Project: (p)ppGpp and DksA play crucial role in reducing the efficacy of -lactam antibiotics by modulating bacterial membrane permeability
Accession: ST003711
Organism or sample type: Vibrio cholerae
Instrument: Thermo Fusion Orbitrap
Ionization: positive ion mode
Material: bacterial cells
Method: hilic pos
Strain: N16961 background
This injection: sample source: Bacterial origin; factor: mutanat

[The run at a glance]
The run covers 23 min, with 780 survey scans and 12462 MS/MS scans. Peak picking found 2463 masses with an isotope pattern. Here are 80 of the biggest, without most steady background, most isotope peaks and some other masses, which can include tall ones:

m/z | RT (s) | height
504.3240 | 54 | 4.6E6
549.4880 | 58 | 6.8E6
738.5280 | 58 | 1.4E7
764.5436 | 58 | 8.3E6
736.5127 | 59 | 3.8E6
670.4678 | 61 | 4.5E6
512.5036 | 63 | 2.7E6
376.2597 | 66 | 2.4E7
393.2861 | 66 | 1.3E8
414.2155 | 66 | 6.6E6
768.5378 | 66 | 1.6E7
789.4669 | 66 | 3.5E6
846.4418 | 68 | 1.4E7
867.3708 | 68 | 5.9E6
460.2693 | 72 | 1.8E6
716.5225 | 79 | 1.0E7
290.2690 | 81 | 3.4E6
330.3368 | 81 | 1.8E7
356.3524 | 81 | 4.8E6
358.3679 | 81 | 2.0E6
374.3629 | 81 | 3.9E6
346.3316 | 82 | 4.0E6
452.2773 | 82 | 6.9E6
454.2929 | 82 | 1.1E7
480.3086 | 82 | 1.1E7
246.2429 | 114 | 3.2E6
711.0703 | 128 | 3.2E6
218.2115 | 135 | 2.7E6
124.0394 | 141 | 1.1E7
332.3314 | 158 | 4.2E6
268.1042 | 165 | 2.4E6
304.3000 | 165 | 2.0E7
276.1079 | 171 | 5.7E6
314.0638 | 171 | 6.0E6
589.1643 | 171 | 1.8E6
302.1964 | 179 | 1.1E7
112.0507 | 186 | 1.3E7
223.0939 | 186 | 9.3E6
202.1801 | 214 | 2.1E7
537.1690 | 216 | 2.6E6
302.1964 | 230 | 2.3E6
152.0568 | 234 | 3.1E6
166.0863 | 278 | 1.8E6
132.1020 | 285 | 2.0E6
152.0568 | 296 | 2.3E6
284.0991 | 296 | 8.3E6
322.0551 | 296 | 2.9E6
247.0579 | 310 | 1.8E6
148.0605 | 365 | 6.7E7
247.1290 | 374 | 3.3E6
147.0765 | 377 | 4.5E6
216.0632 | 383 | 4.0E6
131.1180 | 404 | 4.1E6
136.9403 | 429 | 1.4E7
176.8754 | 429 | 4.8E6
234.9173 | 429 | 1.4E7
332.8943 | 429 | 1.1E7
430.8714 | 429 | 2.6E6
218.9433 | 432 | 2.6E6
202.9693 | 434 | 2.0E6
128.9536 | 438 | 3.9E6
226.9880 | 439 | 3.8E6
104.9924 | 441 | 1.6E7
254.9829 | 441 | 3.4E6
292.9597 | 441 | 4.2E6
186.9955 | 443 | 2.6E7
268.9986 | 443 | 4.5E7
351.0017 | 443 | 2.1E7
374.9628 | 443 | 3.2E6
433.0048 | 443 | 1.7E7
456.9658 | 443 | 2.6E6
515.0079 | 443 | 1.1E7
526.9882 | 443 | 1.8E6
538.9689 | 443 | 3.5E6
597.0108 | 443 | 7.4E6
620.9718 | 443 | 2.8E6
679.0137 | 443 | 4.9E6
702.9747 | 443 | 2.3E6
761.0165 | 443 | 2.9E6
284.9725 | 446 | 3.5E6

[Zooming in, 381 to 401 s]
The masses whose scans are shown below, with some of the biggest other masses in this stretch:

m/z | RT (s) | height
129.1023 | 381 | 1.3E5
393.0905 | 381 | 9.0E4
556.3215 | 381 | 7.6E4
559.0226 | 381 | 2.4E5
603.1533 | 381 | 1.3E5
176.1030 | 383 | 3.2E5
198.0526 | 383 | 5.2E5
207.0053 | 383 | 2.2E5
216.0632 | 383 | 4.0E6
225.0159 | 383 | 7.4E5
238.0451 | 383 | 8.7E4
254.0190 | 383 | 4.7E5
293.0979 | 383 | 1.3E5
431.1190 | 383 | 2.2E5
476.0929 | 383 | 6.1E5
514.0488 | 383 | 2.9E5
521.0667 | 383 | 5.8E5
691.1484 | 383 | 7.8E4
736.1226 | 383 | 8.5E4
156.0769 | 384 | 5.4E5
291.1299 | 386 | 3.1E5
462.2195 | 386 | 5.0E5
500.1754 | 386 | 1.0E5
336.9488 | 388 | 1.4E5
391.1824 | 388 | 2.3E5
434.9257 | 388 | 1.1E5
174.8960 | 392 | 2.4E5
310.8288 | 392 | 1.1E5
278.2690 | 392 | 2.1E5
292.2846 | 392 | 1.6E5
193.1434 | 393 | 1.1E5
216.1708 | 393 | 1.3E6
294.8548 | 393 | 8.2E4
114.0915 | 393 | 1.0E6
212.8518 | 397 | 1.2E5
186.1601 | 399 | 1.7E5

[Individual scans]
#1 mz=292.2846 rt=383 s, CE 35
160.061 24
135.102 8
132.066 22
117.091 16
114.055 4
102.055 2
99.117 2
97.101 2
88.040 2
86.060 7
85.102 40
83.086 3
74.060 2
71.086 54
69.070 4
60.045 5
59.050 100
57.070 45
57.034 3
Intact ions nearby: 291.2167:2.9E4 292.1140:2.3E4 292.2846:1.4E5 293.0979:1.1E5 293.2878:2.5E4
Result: Likely formula C16H34O3 ([M+NH4]+, ion C16H38NO3+).

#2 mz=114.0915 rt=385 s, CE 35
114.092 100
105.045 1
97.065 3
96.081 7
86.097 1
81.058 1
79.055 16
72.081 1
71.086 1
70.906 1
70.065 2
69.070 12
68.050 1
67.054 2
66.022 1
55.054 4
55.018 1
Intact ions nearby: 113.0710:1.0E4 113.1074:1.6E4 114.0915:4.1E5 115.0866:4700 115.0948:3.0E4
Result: Assigned product ions: 79.055 C6H7+, 69.070 C5H9+. Composition C6H12NO+; not identified further.

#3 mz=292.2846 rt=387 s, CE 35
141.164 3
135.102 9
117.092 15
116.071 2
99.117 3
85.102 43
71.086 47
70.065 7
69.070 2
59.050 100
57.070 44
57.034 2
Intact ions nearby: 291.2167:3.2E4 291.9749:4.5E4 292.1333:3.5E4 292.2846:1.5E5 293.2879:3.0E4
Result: Assigned product ions: 71.086 C5H11+, 59.050 C3H7O+, 57.070 C4H9+. Likely formula C16H34O3 ([M+NH4]+, ion C16H38NO3+).

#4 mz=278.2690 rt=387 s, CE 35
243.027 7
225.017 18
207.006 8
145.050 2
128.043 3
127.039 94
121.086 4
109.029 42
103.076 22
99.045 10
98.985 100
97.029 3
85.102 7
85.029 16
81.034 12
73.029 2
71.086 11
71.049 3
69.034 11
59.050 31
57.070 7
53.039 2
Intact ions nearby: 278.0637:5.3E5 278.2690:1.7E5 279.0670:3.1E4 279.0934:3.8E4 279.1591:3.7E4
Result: Ion formula probably C15H36NO3+. The spectrum may be mixed.

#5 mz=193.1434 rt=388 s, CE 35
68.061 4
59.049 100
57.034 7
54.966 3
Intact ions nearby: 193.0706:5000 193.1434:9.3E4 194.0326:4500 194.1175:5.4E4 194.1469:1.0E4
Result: Fragments: 59.049 C3H7O+, 57.034 C3H5O+. Composition C9H21O4+; not identified further.

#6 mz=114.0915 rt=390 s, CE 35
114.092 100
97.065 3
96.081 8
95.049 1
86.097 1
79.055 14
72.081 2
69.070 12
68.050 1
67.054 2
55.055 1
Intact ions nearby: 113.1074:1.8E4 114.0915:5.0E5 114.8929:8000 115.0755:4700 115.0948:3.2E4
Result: Fragment formulas: 96.081 C6H10N+, 79.055 C6H7+, 69.070 C5H9+. Composition C6H12NO+; not identified further.

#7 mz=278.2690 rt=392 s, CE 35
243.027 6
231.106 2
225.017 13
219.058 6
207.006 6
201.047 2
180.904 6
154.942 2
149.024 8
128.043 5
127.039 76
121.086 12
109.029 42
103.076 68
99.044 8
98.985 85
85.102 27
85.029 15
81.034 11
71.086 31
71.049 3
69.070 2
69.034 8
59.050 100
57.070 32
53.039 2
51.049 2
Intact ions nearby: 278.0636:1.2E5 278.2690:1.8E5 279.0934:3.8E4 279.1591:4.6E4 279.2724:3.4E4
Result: Fragments: 121.086 C5H13O3+, 103.076 C5H11O2+, 85.102 C6H13+, 71.086 C5H11+, 59.050 C3H7O+, 57.070 C4H9+. [M+NH4]+ of C15H32O3; a weak lead is 1-[2-(2-methoxyethoxy)ethoxy]decane, CCCCCCCCCCOCCOCCOC or something close to it.

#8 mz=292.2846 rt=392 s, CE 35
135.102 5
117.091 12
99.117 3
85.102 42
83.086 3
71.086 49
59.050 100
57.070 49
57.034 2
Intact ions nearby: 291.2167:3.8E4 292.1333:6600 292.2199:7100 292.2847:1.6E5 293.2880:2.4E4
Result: Assigned ions: 135.102 C6H15O3+, 117.091 C6H13O2+, 85.102 C6H13+, 71.086 C5H11+, 59.050 C3H7O+, 57.070 C4H9+. Likely formula C16H34O3 ([M+NH4]+, ion C16H38NO3+).

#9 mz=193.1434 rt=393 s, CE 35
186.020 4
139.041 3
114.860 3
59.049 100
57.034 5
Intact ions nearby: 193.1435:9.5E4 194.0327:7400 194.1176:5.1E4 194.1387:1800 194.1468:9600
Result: Fragment formulas: 59.049 C3H7O+, 57.034 C3H5O+. Likely formula C9H20O4 ([M+H]+, ion C9H21O4+).

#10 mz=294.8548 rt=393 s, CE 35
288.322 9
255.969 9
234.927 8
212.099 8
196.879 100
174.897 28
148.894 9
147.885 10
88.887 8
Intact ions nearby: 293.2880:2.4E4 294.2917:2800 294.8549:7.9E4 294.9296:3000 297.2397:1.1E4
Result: Reads as inorganic or metal-containing ion.

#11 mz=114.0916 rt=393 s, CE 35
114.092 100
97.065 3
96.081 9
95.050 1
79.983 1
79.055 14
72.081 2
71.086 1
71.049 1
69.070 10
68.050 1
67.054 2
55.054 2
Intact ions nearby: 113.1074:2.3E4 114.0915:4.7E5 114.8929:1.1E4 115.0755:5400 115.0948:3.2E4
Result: Fragments: 97.065 C6H9O+, 96.081 C6H10N+, 79.055 C6H7+, 72.081 C4H10N+, 69.070 C5H9+, 67.054 C5H7+. Composition C6H12NO+; not identified further.

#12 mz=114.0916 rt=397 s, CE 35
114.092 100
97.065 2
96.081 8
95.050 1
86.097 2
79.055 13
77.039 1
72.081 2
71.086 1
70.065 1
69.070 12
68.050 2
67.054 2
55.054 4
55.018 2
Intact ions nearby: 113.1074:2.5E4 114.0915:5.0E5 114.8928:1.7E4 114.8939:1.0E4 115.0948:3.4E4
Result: Peaks explained: 96.081 C6H10N+, 79.055 C6H7+, 69.070 C5H9+. Composition C6H12NO+; not identified further.

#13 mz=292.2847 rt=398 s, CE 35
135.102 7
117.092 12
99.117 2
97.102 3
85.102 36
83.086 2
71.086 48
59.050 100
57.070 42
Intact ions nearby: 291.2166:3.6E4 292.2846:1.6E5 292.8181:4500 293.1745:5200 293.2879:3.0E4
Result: Fragment formulas: 135.102 C6H15O3+, 117.092 C6H13O2+, 85.102 C6H13+, 71.086 C5H11+, 59.050 C3H7O+, 57.070 C4H9+. Likely formula C16H34O3 ([M+NH4]+, ion C16H38NO3+).

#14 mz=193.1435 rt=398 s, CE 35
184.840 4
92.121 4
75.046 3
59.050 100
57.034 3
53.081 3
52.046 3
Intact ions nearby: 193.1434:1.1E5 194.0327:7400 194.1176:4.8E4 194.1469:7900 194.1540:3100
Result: Composition C9H21O4+; not identified further.
Structure candidates for C9H20O4 [M+H]+, most likely first: CC(C)OCC(O)COCCCO (in silico) 0.07; CC(CO)OCCCOCCCO (in silico) 0.03; CCOCCC(OCC)OCCO (in silico) 0.03; something else 0.87

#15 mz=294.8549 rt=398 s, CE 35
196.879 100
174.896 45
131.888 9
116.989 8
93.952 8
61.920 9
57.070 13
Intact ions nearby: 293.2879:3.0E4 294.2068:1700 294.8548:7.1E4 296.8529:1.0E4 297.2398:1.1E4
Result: Reads as inorganic or metal-containing ion. A better scan would help confirm this.

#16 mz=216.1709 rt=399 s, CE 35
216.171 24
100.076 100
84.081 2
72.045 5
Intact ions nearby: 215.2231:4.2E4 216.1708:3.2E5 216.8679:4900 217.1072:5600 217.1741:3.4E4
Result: Fragment formulas: 100.076 C5H10NO+, 72.045 C3H6NO+. Composition C10H22N3O2+; not identified further.

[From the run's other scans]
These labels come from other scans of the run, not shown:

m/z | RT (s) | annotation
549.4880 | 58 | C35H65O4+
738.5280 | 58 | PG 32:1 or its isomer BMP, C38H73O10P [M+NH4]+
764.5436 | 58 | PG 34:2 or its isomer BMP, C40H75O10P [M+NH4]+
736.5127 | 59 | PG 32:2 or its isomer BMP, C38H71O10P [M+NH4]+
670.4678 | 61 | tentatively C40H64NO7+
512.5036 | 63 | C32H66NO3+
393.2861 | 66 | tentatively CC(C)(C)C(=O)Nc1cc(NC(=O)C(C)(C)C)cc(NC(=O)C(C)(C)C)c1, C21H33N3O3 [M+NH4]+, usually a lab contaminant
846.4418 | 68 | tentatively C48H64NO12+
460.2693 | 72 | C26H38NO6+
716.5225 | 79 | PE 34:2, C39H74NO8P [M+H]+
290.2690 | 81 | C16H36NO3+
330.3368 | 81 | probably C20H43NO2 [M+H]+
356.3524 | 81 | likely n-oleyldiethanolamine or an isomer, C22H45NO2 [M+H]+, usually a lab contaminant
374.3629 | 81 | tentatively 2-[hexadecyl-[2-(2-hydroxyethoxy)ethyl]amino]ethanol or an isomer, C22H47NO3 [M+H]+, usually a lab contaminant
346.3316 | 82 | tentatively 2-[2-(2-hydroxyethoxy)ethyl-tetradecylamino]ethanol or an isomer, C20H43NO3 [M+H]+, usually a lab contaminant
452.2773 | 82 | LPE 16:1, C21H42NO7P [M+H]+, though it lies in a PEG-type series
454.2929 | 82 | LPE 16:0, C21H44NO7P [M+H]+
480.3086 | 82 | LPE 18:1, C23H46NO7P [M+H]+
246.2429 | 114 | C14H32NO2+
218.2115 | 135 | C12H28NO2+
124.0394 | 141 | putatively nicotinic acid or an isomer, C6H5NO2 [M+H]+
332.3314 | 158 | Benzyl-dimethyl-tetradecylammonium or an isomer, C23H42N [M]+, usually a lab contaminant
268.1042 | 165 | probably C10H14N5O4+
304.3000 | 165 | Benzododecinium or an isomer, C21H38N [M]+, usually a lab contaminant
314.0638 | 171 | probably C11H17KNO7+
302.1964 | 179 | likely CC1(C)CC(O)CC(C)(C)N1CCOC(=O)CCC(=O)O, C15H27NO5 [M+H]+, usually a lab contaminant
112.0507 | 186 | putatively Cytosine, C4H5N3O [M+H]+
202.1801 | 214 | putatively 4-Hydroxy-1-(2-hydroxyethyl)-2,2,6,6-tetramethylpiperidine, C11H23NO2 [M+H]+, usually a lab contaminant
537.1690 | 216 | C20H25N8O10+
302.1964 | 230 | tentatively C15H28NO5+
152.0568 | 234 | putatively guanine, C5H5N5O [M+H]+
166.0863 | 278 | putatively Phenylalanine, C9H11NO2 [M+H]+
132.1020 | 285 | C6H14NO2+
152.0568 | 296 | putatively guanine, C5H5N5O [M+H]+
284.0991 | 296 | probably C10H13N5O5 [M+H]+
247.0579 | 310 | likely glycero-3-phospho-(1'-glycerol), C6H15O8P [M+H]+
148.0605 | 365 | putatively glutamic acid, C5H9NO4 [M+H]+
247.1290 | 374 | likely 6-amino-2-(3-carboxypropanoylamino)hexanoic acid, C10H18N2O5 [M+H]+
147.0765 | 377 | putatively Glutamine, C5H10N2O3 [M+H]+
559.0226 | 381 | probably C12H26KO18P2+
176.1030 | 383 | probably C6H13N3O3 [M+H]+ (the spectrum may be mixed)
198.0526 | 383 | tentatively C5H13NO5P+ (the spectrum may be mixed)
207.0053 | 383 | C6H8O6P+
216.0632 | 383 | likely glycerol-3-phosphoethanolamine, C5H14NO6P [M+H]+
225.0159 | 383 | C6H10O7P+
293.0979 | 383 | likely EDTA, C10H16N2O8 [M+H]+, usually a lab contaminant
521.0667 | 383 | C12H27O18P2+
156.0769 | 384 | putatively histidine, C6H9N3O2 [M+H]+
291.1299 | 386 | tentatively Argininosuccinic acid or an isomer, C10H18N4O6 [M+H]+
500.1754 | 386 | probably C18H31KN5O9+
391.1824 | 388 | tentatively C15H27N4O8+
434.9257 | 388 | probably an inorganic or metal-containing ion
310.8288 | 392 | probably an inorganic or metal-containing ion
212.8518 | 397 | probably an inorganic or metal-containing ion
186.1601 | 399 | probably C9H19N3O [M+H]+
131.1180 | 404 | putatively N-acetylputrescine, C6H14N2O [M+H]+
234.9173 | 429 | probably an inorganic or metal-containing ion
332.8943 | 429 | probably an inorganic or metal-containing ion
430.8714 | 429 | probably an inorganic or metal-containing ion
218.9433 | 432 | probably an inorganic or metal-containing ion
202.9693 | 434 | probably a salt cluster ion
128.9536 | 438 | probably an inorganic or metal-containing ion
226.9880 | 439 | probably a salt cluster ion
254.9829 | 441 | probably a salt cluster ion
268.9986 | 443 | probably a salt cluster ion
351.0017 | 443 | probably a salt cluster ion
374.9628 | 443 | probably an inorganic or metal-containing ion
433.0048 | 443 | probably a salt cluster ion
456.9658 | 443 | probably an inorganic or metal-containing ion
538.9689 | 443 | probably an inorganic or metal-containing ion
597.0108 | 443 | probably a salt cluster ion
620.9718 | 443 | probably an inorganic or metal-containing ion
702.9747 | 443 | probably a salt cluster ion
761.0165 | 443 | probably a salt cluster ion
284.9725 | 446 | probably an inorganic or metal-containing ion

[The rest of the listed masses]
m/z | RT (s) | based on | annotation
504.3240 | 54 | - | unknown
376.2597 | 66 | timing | probably [M+H]+ of the molecule that gives 393.2861 (C21H33N3O3), usually a lab contaminant
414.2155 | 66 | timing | probably [M+K]+ of the molecule that gives 393.2861 (C21H33N3O3), usually a lab contaminant
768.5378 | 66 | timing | probably [2M+NH4]+ of the molecule that gives 393.2861 (C21H33N3O3), usually a lab contaminant
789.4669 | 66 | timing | probably [2M+K]+ of the molecule that gives 393.2861 (C21H33N3O3), usually a lab contaminant
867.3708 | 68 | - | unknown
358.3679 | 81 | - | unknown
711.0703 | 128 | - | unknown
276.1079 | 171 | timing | probably [M+H]+ of the molecule that gives 314.0638 (C11H17NO7)
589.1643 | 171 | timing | probably [2M+K]+ of the molecule that gives 314.0638 (C11H17NO7)
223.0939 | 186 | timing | probably [2M+H]+ of the molecule that gives 112.0507 (putatively Cytosine)
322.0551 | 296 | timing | probably [M+K]+ of the molecule that gives 284.0991 (C10H13N5O5)
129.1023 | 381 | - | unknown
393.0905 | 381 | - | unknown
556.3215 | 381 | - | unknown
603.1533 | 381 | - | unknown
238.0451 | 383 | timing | probably [M+Na]+ of the molecule that gives 216.0632 (likely glycerol-3-phosphoethanolamine)
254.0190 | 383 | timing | probably [M+K]+ of the molecule that gives 216.0632 (likely glycerol-3-phosphoethanolamine)
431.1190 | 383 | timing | probably [2M+H]+ of the molecule that gives 216.0632 (likely glycerol-3-phosphoethanolamine)
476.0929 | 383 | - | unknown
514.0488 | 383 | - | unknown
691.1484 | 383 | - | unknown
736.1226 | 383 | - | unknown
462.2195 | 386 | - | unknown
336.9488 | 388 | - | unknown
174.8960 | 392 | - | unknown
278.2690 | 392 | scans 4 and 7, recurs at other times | tentatively 1-[2-(2-methoxyethoxy)ethoxy]decane or an isomer, C15H32O3 [M+NH4]+, usually a lab contaminant (perhaps background, or a peak's tail)
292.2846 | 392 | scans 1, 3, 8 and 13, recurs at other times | probably C16H34O3 [M+NH4]+ (perhaps background, or a peak's tail)
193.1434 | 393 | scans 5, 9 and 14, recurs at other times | probably C9H20O4 [M+H]+ (perhaps background, or a peak's tail)
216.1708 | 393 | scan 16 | C10H22N3O2+
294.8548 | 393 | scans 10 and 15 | probably an inorganic or metal-containing ion
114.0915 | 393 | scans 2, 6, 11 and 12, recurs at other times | C6H12NO+ (perhaps background, or a peak's tail)
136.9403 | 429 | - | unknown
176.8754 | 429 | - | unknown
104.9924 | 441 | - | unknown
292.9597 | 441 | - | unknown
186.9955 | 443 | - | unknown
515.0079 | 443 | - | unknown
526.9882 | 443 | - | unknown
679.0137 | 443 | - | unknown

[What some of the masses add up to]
- At 66 s, 5 masses probably come from one molecule, tentatively CC(C)(C)C(=O)Nc1cc(NC(=O)C(C)(C)C)cc(NC(=O)C(C)(C)C)c1 (C21H33N3O3), usually a lab contaminant: 393.2861 [M+NH4]+, 376.2597 [M+H]+, 414.2155 [M+K]+, 768.5378 [2M+NH4]+ and 789.4669 [2M+K]+.
- At 171 s, 3 masses probably come from one molecule, C11H17NO7: 314.0638 [M+K]+, 276.1079 [M+H]+ and 589.1643 [2M+K]+.
- At 186 s, 2 masses probably come from one molecule, putatively Cytosine (C4H5N3O): 112.0507 [M+H]+ and 223.0939 [2M+H]+.
- At 296 s, 2 masses probably come from one molecule, C10H13N5O5: 284.0991 [M+H]+ and 322.0551 [M+K]+.
- At 383 s, 4 masses probably come from one molecule, likely glycerol-3-phosphoethanolamine (C5H14NO6P): 216.0632 [M+H]+, 238.0451 [M+Na]+, 254.0190 [M+K]+ and 431.1190 [2M+H]+.